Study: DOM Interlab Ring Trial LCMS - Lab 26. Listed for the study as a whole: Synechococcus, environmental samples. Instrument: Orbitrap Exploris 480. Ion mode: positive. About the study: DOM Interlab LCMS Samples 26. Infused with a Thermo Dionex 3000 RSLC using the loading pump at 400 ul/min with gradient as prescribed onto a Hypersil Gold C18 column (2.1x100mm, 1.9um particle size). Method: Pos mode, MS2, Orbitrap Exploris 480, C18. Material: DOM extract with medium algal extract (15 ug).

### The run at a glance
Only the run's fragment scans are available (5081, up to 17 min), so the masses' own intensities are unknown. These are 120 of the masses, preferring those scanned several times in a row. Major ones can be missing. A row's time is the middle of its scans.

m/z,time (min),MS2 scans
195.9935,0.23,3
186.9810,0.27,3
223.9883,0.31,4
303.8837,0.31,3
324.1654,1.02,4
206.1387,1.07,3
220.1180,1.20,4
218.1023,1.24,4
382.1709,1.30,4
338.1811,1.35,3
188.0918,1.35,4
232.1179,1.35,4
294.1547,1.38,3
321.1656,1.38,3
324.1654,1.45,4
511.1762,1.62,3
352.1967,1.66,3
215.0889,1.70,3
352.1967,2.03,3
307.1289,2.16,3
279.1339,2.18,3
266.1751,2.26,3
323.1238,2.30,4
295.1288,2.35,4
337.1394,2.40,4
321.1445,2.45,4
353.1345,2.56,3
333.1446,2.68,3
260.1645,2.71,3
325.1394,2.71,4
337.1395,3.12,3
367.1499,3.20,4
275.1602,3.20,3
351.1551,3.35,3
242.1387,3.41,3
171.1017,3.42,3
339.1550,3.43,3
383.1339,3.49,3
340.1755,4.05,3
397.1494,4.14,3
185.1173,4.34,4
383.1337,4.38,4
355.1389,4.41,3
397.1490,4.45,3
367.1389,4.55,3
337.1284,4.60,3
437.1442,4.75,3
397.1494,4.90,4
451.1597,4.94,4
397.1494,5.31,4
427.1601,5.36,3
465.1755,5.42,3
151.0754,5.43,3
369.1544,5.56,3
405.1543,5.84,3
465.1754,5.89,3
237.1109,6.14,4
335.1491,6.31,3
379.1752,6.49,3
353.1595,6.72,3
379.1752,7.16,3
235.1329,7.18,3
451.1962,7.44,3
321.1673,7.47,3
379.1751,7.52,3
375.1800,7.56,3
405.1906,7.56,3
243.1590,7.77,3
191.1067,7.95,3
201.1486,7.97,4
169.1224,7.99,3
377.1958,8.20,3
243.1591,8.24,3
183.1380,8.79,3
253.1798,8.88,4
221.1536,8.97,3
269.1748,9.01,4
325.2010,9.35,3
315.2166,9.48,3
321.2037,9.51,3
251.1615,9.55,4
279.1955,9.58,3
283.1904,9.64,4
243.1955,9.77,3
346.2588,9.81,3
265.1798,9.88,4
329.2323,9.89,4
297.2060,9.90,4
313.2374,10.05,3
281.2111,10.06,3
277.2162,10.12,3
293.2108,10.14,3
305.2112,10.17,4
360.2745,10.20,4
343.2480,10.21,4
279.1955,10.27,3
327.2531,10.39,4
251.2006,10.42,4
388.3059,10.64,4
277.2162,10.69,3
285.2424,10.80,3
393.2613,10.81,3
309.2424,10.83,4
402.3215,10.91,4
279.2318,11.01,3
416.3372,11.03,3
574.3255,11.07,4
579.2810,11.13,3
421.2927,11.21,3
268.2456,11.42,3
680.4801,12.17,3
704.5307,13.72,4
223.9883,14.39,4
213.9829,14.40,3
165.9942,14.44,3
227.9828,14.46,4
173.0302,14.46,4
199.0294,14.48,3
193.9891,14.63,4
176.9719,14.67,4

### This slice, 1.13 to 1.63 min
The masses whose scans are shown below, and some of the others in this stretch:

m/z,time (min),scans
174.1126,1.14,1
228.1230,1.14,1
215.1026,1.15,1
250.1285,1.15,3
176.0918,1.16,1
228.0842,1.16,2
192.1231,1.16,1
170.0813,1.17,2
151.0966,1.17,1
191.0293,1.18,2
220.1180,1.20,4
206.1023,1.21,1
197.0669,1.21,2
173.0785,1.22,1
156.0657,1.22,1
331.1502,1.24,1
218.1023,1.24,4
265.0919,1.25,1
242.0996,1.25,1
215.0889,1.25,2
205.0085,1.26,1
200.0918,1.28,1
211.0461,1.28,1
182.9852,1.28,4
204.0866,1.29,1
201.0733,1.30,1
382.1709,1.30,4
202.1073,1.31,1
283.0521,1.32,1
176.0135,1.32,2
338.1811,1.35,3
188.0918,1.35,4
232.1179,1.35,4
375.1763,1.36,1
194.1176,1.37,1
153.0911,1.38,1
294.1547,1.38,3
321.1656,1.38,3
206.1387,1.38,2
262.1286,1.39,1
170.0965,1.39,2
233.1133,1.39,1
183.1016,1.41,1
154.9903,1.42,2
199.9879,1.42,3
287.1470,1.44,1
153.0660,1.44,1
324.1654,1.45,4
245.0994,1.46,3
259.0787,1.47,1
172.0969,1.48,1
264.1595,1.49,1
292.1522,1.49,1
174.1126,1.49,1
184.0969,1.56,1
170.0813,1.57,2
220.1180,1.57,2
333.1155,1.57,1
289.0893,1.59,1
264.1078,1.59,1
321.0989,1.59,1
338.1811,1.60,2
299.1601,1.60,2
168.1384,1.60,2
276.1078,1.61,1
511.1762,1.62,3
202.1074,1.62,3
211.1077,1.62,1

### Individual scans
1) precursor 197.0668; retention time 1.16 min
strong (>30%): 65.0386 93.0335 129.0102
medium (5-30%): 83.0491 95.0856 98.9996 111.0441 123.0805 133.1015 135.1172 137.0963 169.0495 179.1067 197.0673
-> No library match. No confident formula. Small ions: 169.0495 C8H9O4+, 123.0805 C8H11O+, 93.0335 C6H5O+, 65.0386 C5H5+.

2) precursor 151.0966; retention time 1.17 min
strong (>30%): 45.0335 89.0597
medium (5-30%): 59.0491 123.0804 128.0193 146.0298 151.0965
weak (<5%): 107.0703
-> Likely Triethylene glycol, OCCOCCOCCO (C6H14O4, [M+H]+). Likely class: Organooxygen compounds.
Structure candidates for C6H14O4 [M+H]+, most likely first:
  Triethylene glycol, OCCOCCOCCO: 0.77
  other: 0.23
Assigned peaks:
  m/z 151.0965 C6H15O4+ (precursor)
  m/z 107.0703 C4H11O3+ (C2H4O lost)
  m/z 89.0597 C4H9O2+ (*CCOCCO)
  m/z 59.0491 C3H7O+ (C3H8O3 lost)
  m/z 45.0335 C2H5O+ (C4H10O3 lost)

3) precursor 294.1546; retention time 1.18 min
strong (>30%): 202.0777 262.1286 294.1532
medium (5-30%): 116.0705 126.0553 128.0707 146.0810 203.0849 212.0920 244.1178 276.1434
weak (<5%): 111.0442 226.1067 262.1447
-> Tentative composition C12H24NO7+.

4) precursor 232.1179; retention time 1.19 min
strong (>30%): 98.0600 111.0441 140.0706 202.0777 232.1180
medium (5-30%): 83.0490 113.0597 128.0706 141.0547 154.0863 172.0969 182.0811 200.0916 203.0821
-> Ion formula C10H18NO5+; adduct and structure open.
Assigned peaks:
  m/z 232.1180 C10H18NO5+ (precursor)
  m/z 200.0916 C9H14NO4+ (CH4O lost)
  m/z 182.0811 C9H12NO3+
  m/z 172.0969 C8H14NO3+ (C2H4O2 lost)
  m/z 154.0863 C8H12NO2+ (C2H6O3 lost)
  m/z 141.0547 C7H9O3+ (C3H9NO2 lost)
  m/z 140.0706 C7H10NO2+ (C3H8O3 lost)
  m/z 128.0706 C6H10NO2+ (C4H8O3 lost)
  m/z 113.0597 C6H9O2+ (C4H9NO3 lost)
  m/z 111.0441 C6H7O2+ (C4H11NO3 lost)
  m/z 98.0600 C5H8NO+ (C5H10O4 lost)
  m/z 83.0490 C5H7O+ (C5H11NO4 lost)

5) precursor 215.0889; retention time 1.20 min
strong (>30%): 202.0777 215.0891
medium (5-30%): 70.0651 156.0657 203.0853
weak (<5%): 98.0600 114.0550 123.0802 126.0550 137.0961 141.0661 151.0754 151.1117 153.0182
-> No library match. No confident formula. Small ions: 156.0657 C7H10NO3+, 141.0661 C6H9N2O2+, 70.0651 C4H8N+.

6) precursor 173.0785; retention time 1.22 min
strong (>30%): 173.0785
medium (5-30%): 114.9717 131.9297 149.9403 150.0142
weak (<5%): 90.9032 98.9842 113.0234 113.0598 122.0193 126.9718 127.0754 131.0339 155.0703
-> Comes out with scan 2, and together they fit one molecule, C6H14O4, as [M+H]+ there and [M+Na]+ here. So this ion is probably C6H14NaO4+.

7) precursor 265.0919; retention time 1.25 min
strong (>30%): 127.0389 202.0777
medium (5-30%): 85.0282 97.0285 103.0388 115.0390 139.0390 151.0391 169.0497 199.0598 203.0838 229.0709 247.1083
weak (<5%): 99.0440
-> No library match. No confident formula. Neutral losses: 2 H2O to 229.0709, C6H10O5 to 103.0388, C6H12O6 to 85.0282. Small ions: 127.0389 C6H7O3+, 115.0390 C5H7O3+, 103.0388 C4H7O3+, 97.0285 C5H5O2+, 85.0282 C4H5O2+.

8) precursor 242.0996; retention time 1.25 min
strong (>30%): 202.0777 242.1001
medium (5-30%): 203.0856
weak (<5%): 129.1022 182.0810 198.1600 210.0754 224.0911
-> Ion formula C9H17NNaO5+; adduct and structure open. This ion alone may not settle the call.

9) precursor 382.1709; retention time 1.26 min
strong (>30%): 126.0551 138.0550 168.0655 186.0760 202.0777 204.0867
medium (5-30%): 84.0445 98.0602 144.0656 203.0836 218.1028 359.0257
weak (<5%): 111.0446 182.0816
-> Tentative composition C15H28NO10+.
Structure candidates for C15H27NO10 [M+H]+, most likely first:
  alpha-Fucp-(1->3)-GlcpNAcOMe, COC1OC(CO)C(O)C(OC2OC(C)C(O)C(O)C2O)C1NC(C)=O: 0.26
  COC1OC(CO)C(OC2OC(C)C(O)C(O)C2O)C(O)C1NC(C)=O: 0.06
  COC1OC(COC2OC(C)C(O)C(O)C2O)C(O)C(O)C1NC(C)=O: 0.04
  other: 0.64
Assigned peaks:
  m/z 218.1028 C9H16NO5+ (C6H12O5 lost)
  m/z 204.0867 C8H14NO5+ (C7H14O5 lost)
  m/z 186.0760 C8H12NO4+ (C7H16O6 lost)
  m/z 182.0816 C9H12NO3+
  m/z 168.0655 C8H10NO3+
  m/z 144.0656 C6H10NO3+
  m/z 138.0550 C7H8NO2+
  m/z 126.0551 C6H8NO2+
  m/z 111.0446 C6H7O2+
  m/z 98.0602 C5H8NO+
  m/z 84.0445 C4H6NO+

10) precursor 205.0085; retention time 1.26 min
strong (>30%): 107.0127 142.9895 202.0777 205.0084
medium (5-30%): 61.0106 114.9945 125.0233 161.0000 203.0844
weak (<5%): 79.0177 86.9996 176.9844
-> Reads as calcium adduct ion (CaC5H11NO3S+).

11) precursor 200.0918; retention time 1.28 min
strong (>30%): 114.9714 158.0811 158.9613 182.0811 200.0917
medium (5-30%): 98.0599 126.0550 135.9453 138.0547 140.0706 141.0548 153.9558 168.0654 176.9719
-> Ion formula C9H14NO4+; adduct and structure open.

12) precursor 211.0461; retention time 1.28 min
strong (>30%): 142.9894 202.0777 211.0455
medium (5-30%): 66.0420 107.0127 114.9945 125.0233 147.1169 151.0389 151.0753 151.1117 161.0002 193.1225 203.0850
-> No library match. No confident formula.

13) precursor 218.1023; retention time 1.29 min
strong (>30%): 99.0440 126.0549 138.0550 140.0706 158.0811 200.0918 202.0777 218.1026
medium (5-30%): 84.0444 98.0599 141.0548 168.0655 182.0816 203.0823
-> Ion formula C9H16NO5+; adduct and structure open.
Assigned peaks:
  m/z 218.1026 C9H16NO5+ (precursor)
  m/z 200.0918 C9H14NO4+ (H2O lost)
  m/z 182.0816 C9H12NO3+ (2 H2O lost)
  m/z 168.0655 C8H10NO3+
  m/z 158.0811 C7H12NO3+ (C2H4O2 lost)
  m/z 141.0548 C7H9O3+ (C2H7NO2 lost)
  m/z 140.0706 C7H10NO2+ (C2H6O3 lost)
  m/z 138.0550 C7H8NO2+
  m/z 126.0549 C6H8NO2+ (C3H8O3 lost)
  m/z 99.0440 C5H7O2+ (C4H9NO3 lost)
  m/z 98.0599 C5H8NO+ (C4H8O4 lost)
  m/z 84.0444 C4H6NO+ (C5H10O4 lost)

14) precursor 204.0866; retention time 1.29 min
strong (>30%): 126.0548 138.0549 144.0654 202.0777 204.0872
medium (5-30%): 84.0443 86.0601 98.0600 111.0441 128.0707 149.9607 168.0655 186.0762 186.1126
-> Ion formula C8H14NO5+; adduct and structure open.
Assigned peaks:
  m/z 204.0872 C8H14NO5+ (precursor)
  m/z 186.0762 C8H12NO4+ (H2O lost)
  m/z 168.0655 C8H10NO3+ (2 H2O lost)
  m/z 144.0654 C6H10NO3+ (C2H4O2 lost)
  m/z 138.0549 C7H8NO2+
  m/z 128.0707 C6H10NO2+ (C2H4O3 lost)
  m/z 126.0548 C6H8NO2+ (C2H6O3 lost)
  m/z 111.0441 C6H7O2+ (C2H7NO3 lost)
  m/z 98.0600 C5H8NO+ (C3H6O4 lost)
  m/z 86.0601 C4H8NO+ (C4H6O4 lost)
  m/z 84.0443 C4H6NO+ (C4H8O4 lost)

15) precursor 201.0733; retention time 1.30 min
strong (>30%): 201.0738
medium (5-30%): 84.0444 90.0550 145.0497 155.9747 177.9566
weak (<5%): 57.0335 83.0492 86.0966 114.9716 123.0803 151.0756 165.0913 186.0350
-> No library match. No confident formula. Small ions: 145.0497 C6H9O4+, 90.0550 C3H8NO2+, 84.0444 C4H6NO+, 57.0335 C3H5O+.

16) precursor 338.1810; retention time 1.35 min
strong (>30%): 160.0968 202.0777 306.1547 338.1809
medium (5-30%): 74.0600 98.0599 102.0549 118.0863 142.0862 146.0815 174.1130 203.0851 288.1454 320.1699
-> C14H28NO8+; most likely C14H27NO8 as [M+H]+. No structure assigned.

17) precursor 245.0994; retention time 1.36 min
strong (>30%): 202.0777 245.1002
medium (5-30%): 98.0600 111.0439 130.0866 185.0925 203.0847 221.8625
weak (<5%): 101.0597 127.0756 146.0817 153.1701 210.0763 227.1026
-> Tentative composition C9H18NaO6+. The call may need more than this one scan.

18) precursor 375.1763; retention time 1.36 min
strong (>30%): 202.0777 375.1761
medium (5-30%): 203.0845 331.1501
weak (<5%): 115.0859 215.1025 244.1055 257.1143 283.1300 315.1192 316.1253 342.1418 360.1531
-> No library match. Ranked ion formulas (unconfirmed): C16H27N2O8+ 0.31.

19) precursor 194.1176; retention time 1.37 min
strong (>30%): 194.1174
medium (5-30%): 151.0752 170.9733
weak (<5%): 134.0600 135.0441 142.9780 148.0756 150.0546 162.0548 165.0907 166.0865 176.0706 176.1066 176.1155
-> C11H16NO2+; most likely C11H15NO2 as [M+H]+. No structure assigned.

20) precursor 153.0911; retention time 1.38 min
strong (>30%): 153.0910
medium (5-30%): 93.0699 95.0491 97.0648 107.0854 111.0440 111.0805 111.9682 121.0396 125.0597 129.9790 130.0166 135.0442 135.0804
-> Ion formula C9H13O2+; adduct and structure open.

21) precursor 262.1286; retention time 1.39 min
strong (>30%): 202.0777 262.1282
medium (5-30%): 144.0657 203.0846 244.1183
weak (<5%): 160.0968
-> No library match. No confident formula. Neutral losses: H2O to 244.1183. Small ions: 144.0657 C6H10NO3+.

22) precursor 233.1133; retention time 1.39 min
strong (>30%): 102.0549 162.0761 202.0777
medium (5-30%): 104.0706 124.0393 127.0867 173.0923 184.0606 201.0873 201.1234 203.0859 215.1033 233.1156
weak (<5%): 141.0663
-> C9H17N2O5+; most likely C9H16N2O5 as [M+H]+. No structure assigned. Likely class: Carboxylic acids and derivatives.
Assigned peaks:
  m/z 233.1156 C9H17N2O5+ (precursor)
  m/z 215.1033 C9H15N2O4+ (H2O lost)
  m/z 201.0873 C8H13N2O4+ (CH4O lost)
  m/z 184.0606 C8H10NO4+
  m/z 173.0923 C7H13N2O3+ (C2H4O2 lost)
  m/z 162.0761 C6H12NO4+ (C3H5NO lost)
  m/z 141.0663 C6H9N2O2+ (C3H8O3 lost)
  m/z 127.0867 C6H11N2O+ (C3H6O4 lost)
  m/z 124.0393 C6H6NO2+
  m/z 104.0706 C4H10NO2+ (C5H7NO3 lost)
  m/z 102.0549 C4H8NO2+ (C5H9NO3 lost)

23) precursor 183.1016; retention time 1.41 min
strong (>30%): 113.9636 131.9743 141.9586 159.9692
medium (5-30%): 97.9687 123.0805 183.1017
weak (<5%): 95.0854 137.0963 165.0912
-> Reads as inorganic or metal-containing ion. This scan alone may not settle the call.

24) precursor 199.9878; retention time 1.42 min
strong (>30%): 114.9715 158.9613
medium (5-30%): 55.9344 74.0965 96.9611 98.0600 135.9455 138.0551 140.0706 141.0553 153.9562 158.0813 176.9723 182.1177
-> Reads as iron adduct ion (FeC5H8N2O3+).

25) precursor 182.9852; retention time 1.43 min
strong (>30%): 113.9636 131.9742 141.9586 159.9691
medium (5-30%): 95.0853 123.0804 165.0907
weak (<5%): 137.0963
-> Reads as inorganic or metal-containing ion. This scan alone may not settle the call.

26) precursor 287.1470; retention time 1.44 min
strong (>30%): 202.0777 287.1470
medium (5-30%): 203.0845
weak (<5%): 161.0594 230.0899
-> Tentative composition C17H20NO3+. What was isolated is the M+1 isotope of that ion.

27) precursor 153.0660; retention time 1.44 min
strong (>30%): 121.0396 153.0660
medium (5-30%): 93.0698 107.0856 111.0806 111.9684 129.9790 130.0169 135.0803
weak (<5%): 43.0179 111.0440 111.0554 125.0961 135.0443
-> Tentative composition C7H9N2O2+.

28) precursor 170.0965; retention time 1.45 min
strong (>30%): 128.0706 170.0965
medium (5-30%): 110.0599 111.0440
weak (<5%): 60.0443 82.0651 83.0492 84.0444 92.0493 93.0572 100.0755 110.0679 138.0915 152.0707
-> Tentative composition C12H12N+.

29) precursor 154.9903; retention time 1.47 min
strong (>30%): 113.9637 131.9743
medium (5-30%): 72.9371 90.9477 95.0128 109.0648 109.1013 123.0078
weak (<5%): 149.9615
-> Reads as inorganic or metal-containing ion.

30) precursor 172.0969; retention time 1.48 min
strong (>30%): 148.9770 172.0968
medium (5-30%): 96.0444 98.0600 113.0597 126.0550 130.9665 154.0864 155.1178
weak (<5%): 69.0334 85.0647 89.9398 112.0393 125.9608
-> Tentative composition C8H14NO3+.
Assigned peaks:
  m/z 172.0968 C8H14NO3+ (precursor)
  m/z 154.0864 C8H12NO2+ (H2O lost)
  m/z 126.0550 C6H8NO2+ (C2H6O lost)
  m/z 113.0597 C6H9O2+ (C2H5NO lost)
  m/z 112.0393 C5H6NO2+ (C3H8O lost)
  m/z 98.0600 C5H8NO+ (C3H6O2 lost)
  m/z 96.0444 C5H6NO+ (C3H8O2 lost)
  m/z 85.0647 C5H9O+ (C3H5NO2 lost)
  m/z 69.0334 C4H5O+ (C4H9NO2 lost)

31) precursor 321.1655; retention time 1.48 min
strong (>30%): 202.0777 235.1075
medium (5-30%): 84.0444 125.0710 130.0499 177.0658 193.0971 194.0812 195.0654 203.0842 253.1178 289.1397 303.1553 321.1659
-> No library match. No confident formula. Neutral losses: CH4O to 289.1397. Small ions: 130.0499 C5H8NO3+, 125.0710 C6H9N2O+, 84.0444 C4H6NO+.

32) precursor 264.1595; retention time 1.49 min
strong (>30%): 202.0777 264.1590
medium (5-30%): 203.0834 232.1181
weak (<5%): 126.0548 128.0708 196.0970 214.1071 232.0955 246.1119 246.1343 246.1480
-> Tentative composition C15H22NO3+. The call may need more than this one scan.

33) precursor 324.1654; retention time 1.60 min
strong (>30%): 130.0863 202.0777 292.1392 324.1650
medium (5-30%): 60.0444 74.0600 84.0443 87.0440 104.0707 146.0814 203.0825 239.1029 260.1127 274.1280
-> Tentative composition C13H26NO8+. The call may need more than this one scan.
Assigned peaks:
  m/z 324.1650 C13H26NO8+ (precursor)
  m/z 292.1392 C12H22NO7+ (CH4O lost)
  m/z 274.1280 C12H20NO6+
  m/z 260.1127 C11H18NO6+
  m/z 146.0814 C6H12NO3+ (C7H14O5 lost)
  m/z 130.0863 C6H12NO2+ (C7H14O6 lost)
  m/z 104.0707 C4H10NO2+
  m/z 87.0440 C4H7O2+
  m/z 84.0443 C4H6NO+
  m/z 74.0600 C3H8NO+
  m/z 60.0444 C2H6NO+

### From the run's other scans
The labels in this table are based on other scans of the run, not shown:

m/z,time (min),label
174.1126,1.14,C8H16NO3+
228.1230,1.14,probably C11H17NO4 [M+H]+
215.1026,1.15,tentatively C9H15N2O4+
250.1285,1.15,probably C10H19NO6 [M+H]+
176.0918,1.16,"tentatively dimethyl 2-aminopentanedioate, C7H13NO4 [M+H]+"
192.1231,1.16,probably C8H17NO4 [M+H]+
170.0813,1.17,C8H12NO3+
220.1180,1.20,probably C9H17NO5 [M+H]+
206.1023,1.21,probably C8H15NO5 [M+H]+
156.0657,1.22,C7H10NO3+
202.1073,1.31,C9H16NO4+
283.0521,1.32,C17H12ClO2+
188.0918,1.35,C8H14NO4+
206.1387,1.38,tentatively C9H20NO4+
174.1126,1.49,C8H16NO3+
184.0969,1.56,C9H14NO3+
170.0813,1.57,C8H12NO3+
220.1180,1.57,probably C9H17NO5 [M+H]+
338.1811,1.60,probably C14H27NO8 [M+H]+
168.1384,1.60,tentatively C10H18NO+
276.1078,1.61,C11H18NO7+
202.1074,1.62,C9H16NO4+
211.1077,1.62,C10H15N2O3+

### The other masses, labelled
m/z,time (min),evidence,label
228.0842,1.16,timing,probably [M+Na]+ of the molecule that gives 206.1023 (C8H15NO5)
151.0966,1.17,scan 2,"likely Triethylene glycol, C6H14O4 [M+H]+, usually a lab contaminant"
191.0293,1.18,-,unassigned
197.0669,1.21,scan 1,unassigned
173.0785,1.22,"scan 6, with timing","probably [M+Na]+ of the molecule that gives 151.0966 (likely Triethylene glycol), usually a lab contaminant"
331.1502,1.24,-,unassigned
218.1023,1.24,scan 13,C9H16NO5+
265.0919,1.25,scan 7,unassigned
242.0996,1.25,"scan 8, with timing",probably [M+Na]+ of the molecule that gives 220.1180 (C9H17NO5)
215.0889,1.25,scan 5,unassigned
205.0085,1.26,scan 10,probably a calcium adduct ion
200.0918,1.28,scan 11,probably C9H14NO4+
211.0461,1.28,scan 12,unassigned
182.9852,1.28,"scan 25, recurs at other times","probably an inorganic or metal-containing ion (perhaps background, or a peak's tail)"
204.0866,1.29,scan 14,C8H14NO5+
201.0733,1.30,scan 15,unassigned
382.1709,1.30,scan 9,tentatively C15H28NO10+
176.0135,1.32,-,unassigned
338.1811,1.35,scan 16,probably C14H27NO8 [M+H]+
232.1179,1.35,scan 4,C10H18NO5+
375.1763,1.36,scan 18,unassigned
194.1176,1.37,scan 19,probably C11H15NO2 [M+H]+
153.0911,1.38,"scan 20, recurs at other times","probably C9H13O2+ (perhaps background, or a peak's tail)"
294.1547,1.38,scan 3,tentatively C12H24NO7+
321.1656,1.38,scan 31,unassigned
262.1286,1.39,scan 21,unassigned
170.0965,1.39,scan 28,tentatively C12H12N+
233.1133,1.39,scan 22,probably C9H16N2O5 [M+H]+
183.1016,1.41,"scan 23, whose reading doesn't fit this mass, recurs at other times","unassigned (perhaps background, or a peak's tail)"
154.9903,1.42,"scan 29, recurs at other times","probably an inorganic or metal-containing ion (perhaps background, or a peak's tail)"
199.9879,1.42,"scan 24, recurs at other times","probably an iron adduct ion (perhaps background, or a peak's tail)"
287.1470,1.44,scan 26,perhaps an isotope peak of C17H20NO3+
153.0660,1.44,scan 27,tentatively C7H9N2O2+
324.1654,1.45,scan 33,tentatively C13H26NO8+
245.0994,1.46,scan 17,tentatively C9H18NaO6+
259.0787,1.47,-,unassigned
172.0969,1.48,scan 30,tentatively C8H14NO3+
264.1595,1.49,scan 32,tentatively C15H22NO3+
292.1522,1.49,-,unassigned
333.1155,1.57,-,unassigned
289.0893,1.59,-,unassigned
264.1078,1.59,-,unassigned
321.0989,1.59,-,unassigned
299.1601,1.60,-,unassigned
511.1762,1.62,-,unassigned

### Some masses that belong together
- At 1.17 min, 2 masses probably come from one molecule, likely Triethylene glycol (C6H14O4), usually a lab contaminant: 151.0966 [M+H]+ and 173.0785 [M+Na]+.
- At 1.20 min, 2 masses probably come from one molecule, C9H17NO5: 220.1180 [M+H]+ and 242.0996 [M+Na]+.
- At 1.21 min, 2 masses probably come from one molecule, C8H15NO5: 206.1023 [M+H]+ and 228.0842 [M+Na]+.